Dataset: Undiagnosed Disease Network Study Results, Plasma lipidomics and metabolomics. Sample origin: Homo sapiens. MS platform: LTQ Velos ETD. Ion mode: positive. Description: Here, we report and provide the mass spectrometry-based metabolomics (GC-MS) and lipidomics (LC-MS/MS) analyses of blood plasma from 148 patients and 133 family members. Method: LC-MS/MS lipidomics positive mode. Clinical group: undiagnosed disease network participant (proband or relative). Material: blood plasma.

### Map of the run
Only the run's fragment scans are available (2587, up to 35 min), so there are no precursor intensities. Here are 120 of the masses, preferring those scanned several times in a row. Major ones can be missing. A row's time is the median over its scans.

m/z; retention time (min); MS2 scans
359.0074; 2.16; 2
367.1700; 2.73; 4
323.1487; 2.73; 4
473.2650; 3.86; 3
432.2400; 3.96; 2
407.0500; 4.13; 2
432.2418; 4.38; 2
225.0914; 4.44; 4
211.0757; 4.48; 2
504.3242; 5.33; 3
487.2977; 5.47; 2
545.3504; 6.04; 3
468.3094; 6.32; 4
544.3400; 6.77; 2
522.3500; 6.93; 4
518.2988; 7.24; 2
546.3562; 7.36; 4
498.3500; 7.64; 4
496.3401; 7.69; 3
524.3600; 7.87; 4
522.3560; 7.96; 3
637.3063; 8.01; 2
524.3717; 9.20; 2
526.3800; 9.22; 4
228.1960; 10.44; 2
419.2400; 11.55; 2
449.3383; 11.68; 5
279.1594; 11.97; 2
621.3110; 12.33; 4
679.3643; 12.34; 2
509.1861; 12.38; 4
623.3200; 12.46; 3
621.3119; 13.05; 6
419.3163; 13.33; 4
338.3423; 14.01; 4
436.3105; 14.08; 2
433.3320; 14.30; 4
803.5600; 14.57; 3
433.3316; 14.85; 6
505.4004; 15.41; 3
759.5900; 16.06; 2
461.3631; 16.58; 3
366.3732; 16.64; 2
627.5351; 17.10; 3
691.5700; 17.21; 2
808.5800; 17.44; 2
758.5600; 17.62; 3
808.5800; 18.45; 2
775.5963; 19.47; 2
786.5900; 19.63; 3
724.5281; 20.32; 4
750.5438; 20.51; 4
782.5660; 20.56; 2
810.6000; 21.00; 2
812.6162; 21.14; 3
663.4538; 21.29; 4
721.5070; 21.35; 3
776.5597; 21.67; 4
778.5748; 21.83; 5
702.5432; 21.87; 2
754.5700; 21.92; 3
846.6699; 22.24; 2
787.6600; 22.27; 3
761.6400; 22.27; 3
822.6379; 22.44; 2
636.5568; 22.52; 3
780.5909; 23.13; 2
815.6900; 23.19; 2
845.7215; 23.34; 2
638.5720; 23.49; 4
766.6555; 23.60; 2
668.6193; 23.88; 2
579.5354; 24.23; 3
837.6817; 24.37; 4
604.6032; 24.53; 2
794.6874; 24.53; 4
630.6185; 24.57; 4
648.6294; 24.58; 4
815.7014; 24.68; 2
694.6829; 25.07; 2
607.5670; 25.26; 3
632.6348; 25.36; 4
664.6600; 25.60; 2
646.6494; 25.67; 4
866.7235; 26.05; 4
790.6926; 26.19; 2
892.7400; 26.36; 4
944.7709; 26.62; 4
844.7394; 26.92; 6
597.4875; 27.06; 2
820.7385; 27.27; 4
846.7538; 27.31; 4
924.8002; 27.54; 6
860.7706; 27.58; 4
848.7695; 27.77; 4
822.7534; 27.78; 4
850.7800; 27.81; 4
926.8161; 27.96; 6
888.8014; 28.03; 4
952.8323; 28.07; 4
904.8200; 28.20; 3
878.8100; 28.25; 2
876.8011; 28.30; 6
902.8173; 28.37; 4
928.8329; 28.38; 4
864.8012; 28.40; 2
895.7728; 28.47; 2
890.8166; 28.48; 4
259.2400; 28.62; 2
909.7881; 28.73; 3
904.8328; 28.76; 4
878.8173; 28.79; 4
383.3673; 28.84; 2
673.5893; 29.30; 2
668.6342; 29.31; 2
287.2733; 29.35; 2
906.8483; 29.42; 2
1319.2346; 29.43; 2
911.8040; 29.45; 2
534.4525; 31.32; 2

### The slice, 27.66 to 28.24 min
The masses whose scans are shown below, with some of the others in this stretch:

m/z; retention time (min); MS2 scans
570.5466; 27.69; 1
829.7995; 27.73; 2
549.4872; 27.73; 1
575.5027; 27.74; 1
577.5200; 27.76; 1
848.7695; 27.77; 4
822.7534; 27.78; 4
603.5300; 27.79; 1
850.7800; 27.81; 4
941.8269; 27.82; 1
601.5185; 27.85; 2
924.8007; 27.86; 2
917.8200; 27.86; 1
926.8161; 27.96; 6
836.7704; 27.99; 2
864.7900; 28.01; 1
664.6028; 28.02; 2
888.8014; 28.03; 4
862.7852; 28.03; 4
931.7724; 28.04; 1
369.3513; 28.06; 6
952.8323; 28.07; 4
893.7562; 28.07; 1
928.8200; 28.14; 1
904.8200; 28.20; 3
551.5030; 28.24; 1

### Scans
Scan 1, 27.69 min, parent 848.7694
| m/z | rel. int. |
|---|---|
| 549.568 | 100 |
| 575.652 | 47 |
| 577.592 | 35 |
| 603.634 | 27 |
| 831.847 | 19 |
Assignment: Tentative composition C53H102NO6+.

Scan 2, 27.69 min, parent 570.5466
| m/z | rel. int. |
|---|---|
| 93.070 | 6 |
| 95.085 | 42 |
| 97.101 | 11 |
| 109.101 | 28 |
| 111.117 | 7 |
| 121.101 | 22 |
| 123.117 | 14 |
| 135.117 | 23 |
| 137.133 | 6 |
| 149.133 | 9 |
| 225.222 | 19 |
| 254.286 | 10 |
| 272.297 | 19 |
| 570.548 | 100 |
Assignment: Tentative formulas, best first: C35H72NO4+ 0.76. Under C35H72NO4+: assigned ions: 225.222 C15H29O+, 149.133 C11H17+, 137.133 C10H17+, 135.117 C10H15+, 123.117 C9H15+, 121.101 C9H13+, 111.117 C8H15+, 109.101 C8H13+, 97.101 C7H13+, 95.085 C7H11+, 93.070 C7H9+.

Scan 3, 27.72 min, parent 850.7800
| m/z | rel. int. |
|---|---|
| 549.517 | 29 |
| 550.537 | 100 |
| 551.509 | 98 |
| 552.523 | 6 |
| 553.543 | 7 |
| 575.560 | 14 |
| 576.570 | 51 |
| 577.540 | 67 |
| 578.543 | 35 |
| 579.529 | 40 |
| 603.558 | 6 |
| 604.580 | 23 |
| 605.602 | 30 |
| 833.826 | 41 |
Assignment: Tentative composition C53H102NO6+. The selected precursor is its M+2 isotope peak.

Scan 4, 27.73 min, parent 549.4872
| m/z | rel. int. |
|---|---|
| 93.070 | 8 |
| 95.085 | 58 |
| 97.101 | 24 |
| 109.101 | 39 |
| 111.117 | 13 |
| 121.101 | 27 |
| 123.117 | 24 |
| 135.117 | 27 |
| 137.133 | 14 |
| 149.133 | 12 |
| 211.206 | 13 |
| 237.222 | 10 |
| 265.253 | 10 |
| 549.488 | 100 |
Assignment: Ion formula C35H65O4+; adduct and structure open. Class: Glycerolipids.
Peak formulas, by exact mass:
  93.070 C7H9+
  95.085 C7H11+
  97.101 C7H13+
  109.101 C8H13+
  111.117 C8H15+
  121.101 C9H13+
  123.117 C9H15+
  135.117 C10H15+
  137.133 C10H17+
  149.133 C11H17+
  211.206 C14H27O+
  237.222 C16H29O+
  265.253 C18H33O+
  549.488 C35H65O4+ precursor

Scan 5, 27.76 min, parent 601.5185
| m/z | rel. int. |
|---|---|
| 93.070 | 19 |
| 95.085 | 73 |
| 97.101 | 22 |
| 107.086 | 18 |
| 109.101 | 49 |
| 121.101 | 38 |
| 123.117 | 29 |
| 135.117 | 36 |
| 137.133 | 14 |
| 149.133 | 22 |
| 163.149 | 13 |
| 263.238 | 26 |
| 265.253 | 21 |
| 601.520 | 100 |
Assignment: Tentative composition C39H69O4+.
Peak formulas, by exact mass:
  93.070 C7H9+
  95.085 C7H11+
  97.101 C7H13+
  107.086 C8H11+
  109.101 C8H13+
  121.101 C9H13+
  123.117 C9H15+
  135.117 C10H15+
  137.133 C10H17+
  149.133 C11H17+
  163.149 C12H19+
  263.238 C18H31O+
  265.253 C18H33O+
  601.520 C39H69O4+ precursor

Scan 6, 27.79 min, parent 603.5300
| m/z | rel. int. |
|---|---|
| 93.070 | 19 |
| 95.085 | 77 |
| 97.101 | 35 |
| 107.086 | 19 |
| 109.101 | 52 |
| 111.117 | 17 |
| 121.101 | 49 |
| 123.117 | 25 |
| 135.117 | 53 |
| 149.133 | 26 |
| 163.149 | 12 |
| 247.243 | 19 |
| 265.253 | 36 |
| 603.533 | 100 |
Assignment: Fragments with one fitting formula: 163.149 C12H19+, 149.133 C11H17+, 135.117 C10H15+, 123.117 C9H15+, 121.101 C9H13+, 111.117 C8H15+, 109.101 C8H13+, 107.086 C8H11+, 97.101 C7H13+, 95.085 C7H11+, 93.070 C7H9+.

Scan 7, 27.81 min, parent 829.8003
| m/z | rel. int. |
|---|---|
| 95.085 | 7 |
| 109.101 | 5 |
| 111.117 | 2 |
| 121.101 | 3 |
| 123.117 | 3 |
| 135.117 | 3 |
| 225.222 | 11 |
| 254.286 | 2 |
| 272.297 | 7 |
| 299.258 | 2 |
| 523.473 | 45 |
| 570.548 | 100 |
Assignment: Fragments with one fitting formula: 109.101 C8H13+, 95.085 C7H11+.

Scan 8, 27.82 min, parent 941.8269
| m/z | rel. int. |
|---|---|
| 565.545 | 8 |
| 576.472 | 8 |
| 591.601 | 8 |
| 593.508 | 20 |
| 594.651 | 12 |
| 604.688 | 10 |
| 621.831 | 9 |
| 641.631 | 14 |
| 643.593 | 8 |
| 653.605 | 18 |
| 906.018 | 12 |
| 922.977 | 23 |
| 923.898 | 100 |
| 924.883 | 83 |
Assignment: Ion formula C59H109N2O6+; adduct and structure open. This ion alone may not settle the call.

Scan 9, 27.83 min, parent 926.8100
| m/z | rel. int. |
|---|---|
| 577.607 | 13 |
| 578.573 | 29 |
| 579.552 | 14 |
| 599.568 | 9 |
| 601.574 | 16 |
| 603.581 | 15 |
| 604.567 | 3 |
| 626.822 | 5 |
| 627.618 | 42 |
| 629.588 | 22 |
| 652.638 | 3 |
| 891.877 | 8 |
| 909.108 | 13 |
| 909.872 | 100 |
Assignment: Ion formula C59H106NO6+; adduct and structure open. The selected precursor is its M+2 isotope peak.

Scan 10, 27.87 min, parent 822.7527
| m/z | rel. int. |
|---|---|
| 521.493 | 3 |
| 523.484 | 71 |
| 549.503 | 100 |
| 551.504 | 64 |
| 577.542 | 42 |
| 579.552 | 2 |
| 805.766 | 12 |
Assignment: Ion formula C51H100NO6+; adduct and structure open. A better scan would help confirm this.

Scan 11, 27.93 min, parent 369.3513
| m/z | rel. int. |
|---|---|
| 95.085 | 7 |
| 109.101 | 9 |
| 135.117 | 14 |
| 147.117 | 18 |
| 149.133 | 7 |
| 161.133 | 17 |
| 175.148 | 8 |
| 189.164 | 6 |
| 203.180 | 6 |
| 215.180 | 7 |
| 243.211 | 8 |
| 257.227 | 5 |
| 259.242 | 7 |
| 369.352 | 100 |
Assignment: Ion formula C27H45+; adduct and structure open. Class: Steroids and steroid derivatives.
Peak formulas, by exact mass:
  95.085 C7H11+
  109.101 C8H13+
  135.117 C10H15+
  147.117 C11H15+
  149.133 C11H17+
  161.133 C12H17+
  175.148 C13H19+
  189.164 C14H21+
  203.180 C15H23+
  215.180 C16H23+
  243.211 C18H27+
  257.227 C19H29+
  259.242 C19H31+
  369.352 C27H45+ precursor

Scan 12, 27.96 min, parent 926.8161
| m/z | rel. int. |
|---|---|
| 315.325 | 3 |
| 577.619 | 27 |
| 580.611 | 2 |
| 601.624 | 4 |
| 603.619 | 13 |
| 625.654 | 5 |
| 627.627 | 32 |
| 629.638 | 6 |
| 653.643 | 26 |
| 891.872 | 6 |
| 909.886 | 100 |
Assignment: Tentative composition C59H108NO6+. Some main peaks are unassigned, so the spectrum may be mixed.

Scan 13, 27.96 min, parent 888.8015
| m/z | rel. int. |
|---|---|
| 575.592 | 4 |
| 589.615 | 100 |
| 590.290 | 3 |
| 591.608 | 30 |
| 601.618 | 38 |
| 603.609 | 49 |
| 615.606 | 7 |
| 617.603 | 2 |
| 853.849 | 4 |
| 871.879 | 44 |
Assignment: Tentative composition C56H106NO6+.
Peak formulas, by exact mass:
  591.608 C40H79O2+
  603.609 C41H79O2+

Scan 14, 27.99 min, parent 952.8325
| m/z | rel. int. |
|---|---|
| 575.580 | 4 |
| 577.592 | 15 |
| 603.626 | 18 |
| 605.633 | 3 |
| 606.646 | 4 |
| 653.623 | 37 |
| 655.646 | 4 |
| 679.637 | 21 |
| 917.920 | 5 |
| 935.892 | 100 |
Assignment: Tentative composition C61H110NO6+. Some main peaks are unassigned, so the spectrum may be mixed.

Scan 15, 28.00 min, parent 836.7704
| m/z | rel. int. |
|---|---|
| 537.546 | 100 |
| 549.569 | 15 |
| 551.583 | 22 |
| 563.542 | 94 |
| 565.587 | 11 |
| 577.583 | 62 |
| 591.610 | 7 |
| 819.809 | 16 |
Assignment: Tentative composition C52H102NO6+.

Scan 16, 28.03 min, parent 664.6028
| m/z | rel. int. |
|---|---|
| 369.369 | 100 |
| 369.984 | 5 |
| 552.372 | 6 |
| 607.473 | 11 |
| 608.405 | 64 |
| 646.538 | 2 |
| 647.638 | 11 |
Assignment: Tentative composition C45H78NO2+. A better scan would help confirm this. Some main peaks are unassigned, so the spectrum may be mixed.

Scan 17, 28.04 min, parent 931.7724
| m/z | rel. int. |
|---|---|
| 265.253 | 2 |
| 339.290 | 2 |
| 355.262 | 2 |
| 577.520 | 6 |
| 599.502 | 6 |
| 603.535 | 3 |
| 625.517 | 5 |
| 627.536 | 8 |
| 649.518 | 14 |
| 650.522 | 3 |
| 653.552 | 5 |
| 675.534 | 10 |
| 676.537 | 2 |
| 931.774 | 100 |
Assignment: C59H104NaO6+; most likely C59H104O6 as [M+Na]+. No structure assigned. Class: Glycerolipids.
Peak formulas, by exact mass:
  265.253 C18H33O+
  339.290 C21H39O3+
  355.262 C22H36NaO2+
  653.552 C43H73O4+
  675.534 C43H72NaO4+
  931.774 C59H104NaO6+ precursor

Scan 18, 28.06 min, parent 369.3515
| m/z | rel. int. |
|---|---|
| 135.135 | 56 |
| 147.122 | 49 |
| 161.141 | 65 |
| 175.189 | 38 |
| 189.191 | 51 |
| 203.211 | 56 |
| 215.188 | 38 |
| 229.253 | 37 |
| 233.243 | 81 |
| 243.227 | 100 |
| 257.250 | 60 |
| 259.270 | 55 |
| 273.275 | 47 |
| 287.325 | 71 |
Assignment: Tentative composition C27H45+. A better scan would help confirm this. Some main peaks are unassigned, so the spectrum may be mixed.

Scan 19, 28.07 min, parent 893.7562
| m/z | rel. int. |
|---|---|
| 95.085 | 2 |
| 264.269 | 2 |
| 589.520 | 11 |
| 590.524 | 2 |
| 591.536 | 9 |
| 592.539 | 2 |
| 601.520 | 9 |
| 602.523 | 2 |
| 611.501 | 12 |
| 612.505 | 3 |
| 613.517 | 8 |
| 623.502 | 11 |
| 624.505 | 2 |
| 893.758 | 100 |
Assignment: C56H102NaO6+; most likely C56H102O6 as [M+Na]+. No structure assigned. Class: Glycerolipids.
Peak formulas, by exact mass:
  95.085 C7H11+
  589.520 C38H69O4+
  591.536 C38H71O4+
  601.520 C39H69O4+
  611.501 C38H68NaO4+
  613.517 C38H70NaO4+
  623.502 C39H68NaO4+
  893.758 C56H102NaO6+ precursor

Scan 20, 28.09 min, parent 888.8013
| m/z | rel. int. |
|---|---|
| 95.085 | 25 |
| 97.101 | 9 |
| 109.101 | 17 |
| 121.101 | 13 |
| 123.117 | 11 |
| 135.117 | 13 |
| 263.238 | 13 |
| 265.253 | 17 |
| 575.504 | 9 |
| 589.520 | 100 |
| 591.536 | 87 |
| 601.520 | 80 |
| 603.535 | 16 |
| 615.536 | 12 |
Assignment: Elutes with scan 19, and the two masses fit one molecule, C56H102O6, as [M+Na]+ there and [M+NH4]+ here. [M+NH4]+ of TG 53:3, C56H102O6 (rule-based lipid annotation).
Peak formulas, by exact mass:
  95.085 C7H11+
  97.101 C7H13+
  109.101 C8H13+
  121.101 C9H13+
  123.117 C9H15+
  135.117 C10H15+
  263.238 C18H31O+
  265.253 C18H33O+
  575.504 C37H67O4+
  589.520 C38H69O4+
  591.536 C38H71O4+
  601.520 C39H69O4+
  603.535 C39H71O4+
  615.536 C40H71O4+

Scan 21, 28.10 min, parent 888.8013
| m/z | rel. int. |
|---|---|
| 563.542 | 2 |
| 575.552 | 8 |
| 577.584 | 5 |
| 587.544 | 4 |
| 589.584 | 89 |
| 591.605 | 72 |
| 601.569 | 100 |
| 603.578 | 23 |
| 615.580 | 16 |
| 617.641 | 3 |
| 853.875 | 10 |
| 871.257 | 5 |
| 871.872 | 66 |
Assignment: Elutes with scan 19, and together they fit one molecule, C56H102O6, as [M+Na]+ there and [M+NH4]+ here. So this ion is probably C56H106NO6+.

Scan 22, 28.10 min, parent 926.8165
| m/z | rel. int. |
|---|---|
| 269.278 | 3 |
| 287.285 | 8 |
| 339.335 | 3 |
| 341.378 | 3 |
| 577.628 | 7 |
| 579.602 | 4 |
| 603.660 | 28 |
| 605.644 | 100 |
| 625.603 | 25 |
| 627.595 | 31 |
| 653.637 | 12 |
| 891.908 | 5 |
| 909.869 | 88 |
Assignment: Comes out with scan 17, and together they fit one molecule, C59H104O6, as [M+Na]+ there and [M+NH4]+ here. So this ion is probably C59H108NO6+.

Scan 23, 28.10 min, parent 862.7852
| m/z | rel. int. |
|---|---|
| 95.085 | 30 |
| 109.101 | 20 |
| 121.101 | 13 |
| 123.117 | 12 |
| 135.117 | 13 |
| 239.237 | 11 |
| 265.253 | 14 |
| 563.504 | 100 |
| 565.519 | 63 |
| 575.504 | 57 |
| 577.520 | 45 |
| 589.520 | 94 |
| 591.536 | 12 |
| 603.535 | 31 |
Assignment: Lipid: TG 51:2 (C54H100O6, [M+NH4]+).
Peak formulas, by exact mass:
  95.085 C7H11+
  109.101 C8H13+
  121.101 C9H13+
  123.117 C9H15+
  135.117 C10H15+
  239.237 C16H31O+
  265.253 C18H33O+
  563.504 C36H67O4+
  565.519 C36H69O4+
  575.504 C37H67O4+
  577.520 C37H69O4+
  589.520 C38H69O4+
  591.536 C38H71O4+
  603.535 C39H71O4+

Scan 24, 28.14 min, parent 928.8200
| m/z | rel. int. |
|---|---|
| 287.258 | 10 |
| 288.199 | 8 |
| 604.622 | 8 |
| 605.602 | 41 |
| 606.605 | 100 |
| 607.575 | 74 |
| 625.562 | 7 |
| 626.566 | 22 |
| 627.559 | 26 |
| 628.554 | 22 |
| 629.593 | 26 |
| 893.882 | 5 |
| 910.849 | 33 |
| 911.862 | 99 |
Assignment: Tentative composition C59H108NO6+. The selected precursor is its M+2 isotope peak.

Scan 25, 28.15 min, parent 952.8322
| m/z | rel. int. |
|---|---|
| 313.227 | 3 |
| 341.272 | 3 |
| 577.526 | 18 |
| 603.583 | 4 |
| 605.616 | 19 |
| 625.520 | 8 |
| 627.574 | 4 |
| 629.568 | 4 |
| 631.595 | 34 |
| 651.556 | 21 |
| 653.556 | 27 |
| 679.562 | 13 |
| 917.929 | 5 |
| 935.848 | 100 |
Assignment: Ion formula C61H110NO6+; adduct and structure open.

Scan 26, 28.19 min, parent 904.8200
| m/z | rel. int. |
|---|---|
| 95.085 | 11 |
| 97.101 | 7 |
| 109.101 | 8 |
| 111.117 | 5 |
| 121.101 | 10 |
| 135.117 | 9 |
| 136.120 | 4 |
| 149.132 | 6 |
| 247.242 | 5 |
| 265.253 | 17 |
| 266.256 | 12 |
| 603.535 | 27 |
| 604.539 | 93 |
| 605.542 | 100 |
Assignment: Tentative composition C57H108NO6+. The selected precursor is its M+2 isotope peak.

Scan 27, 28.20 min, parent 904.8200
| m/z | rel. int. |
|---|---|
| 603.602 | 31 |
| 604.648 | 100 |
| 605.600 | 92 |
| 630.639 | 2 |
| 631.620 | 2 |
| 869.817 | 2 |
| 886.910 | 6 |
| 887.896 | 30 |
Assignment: Tentative composition C57H108NO6+. The selected precursor is its M+2 isotope peak.

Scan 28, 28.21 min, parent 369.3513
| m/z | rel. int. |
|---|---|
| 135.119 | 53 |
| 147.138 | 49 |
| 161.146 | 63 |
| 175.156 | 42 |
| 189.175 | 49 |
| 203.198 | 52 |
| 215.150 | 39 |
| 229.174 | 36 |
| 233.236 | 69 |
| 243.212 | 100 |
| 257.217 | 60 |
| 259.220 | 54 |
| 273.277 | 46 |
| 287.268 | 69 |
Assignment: Fragments with one fitting formula: 147.138 C8H19O2+.

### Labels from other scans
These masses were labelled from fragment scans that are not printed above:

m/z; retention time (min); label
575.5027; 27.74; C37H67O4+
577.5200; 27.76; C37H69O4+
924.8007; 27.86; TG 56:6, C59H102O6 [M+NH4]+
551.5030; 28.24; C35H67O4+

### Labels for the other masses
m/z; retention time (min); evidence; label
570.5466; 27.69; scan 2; unknown
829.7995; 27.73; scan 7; unknown
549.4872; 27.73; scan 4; C35H65O4+
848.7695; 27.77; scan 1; tentatively C53H102NO6+
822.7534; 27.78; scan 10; probably C51H100NO6+
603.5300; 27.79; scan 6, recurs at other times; unknown (perhaps background, or a peak's tail)
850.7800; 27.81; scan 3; perhaps an isotope peak of C53H102NO6+
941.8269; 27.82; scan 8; probably C59H109N2O6+
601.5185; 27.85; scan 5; tentatively C39H69O4+
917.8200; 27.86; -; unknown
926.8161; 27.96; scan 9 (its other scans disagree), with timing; probably [M+NH4]+ of the molecule that gives 931.7724 (C59H104O6)
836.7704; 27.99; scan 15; tentatively C52H102NO6+
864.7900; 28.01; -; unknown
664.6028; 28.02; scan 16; tentatively C45H78NO2+ (the spectrum may be mixed)
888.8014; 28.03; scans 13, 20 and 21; TG 53:3, C56H102O6 [M+NH4]+
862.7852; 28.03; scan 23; TG 51:2, C54H100O6 [M+NH4]+
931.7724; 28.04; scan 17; probably C59H104O6 [M+Na]+
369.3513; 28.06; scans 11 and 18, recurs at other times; C27H45+ (perhaps background, or a peak's tail)
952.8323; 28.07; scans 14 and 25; tentatively C61H110NO6+ (the spectrum may be mixed)
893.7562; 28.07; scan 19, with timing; probably [M+Na]+ of the molecule that gives 888.8014 (TG 53:3)
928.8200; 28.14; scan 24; perhaps an isotope peak of C59H108NO6+
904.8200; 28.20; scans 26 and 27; perhaps an isotope peak of C57H108NO6+

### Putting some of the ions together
- At 28.03 min, 2 masses probably come from one molecule, TG 53:3 (C56H102O6): 888.8014 [M+NH4]+ and 893.7562 [M+Na]+.
- At 28.04 min, 2 masses probably come from one molecule, C59H104O6: 931.7724 [M+Na]+ and 926.8161 [M+NH4]+.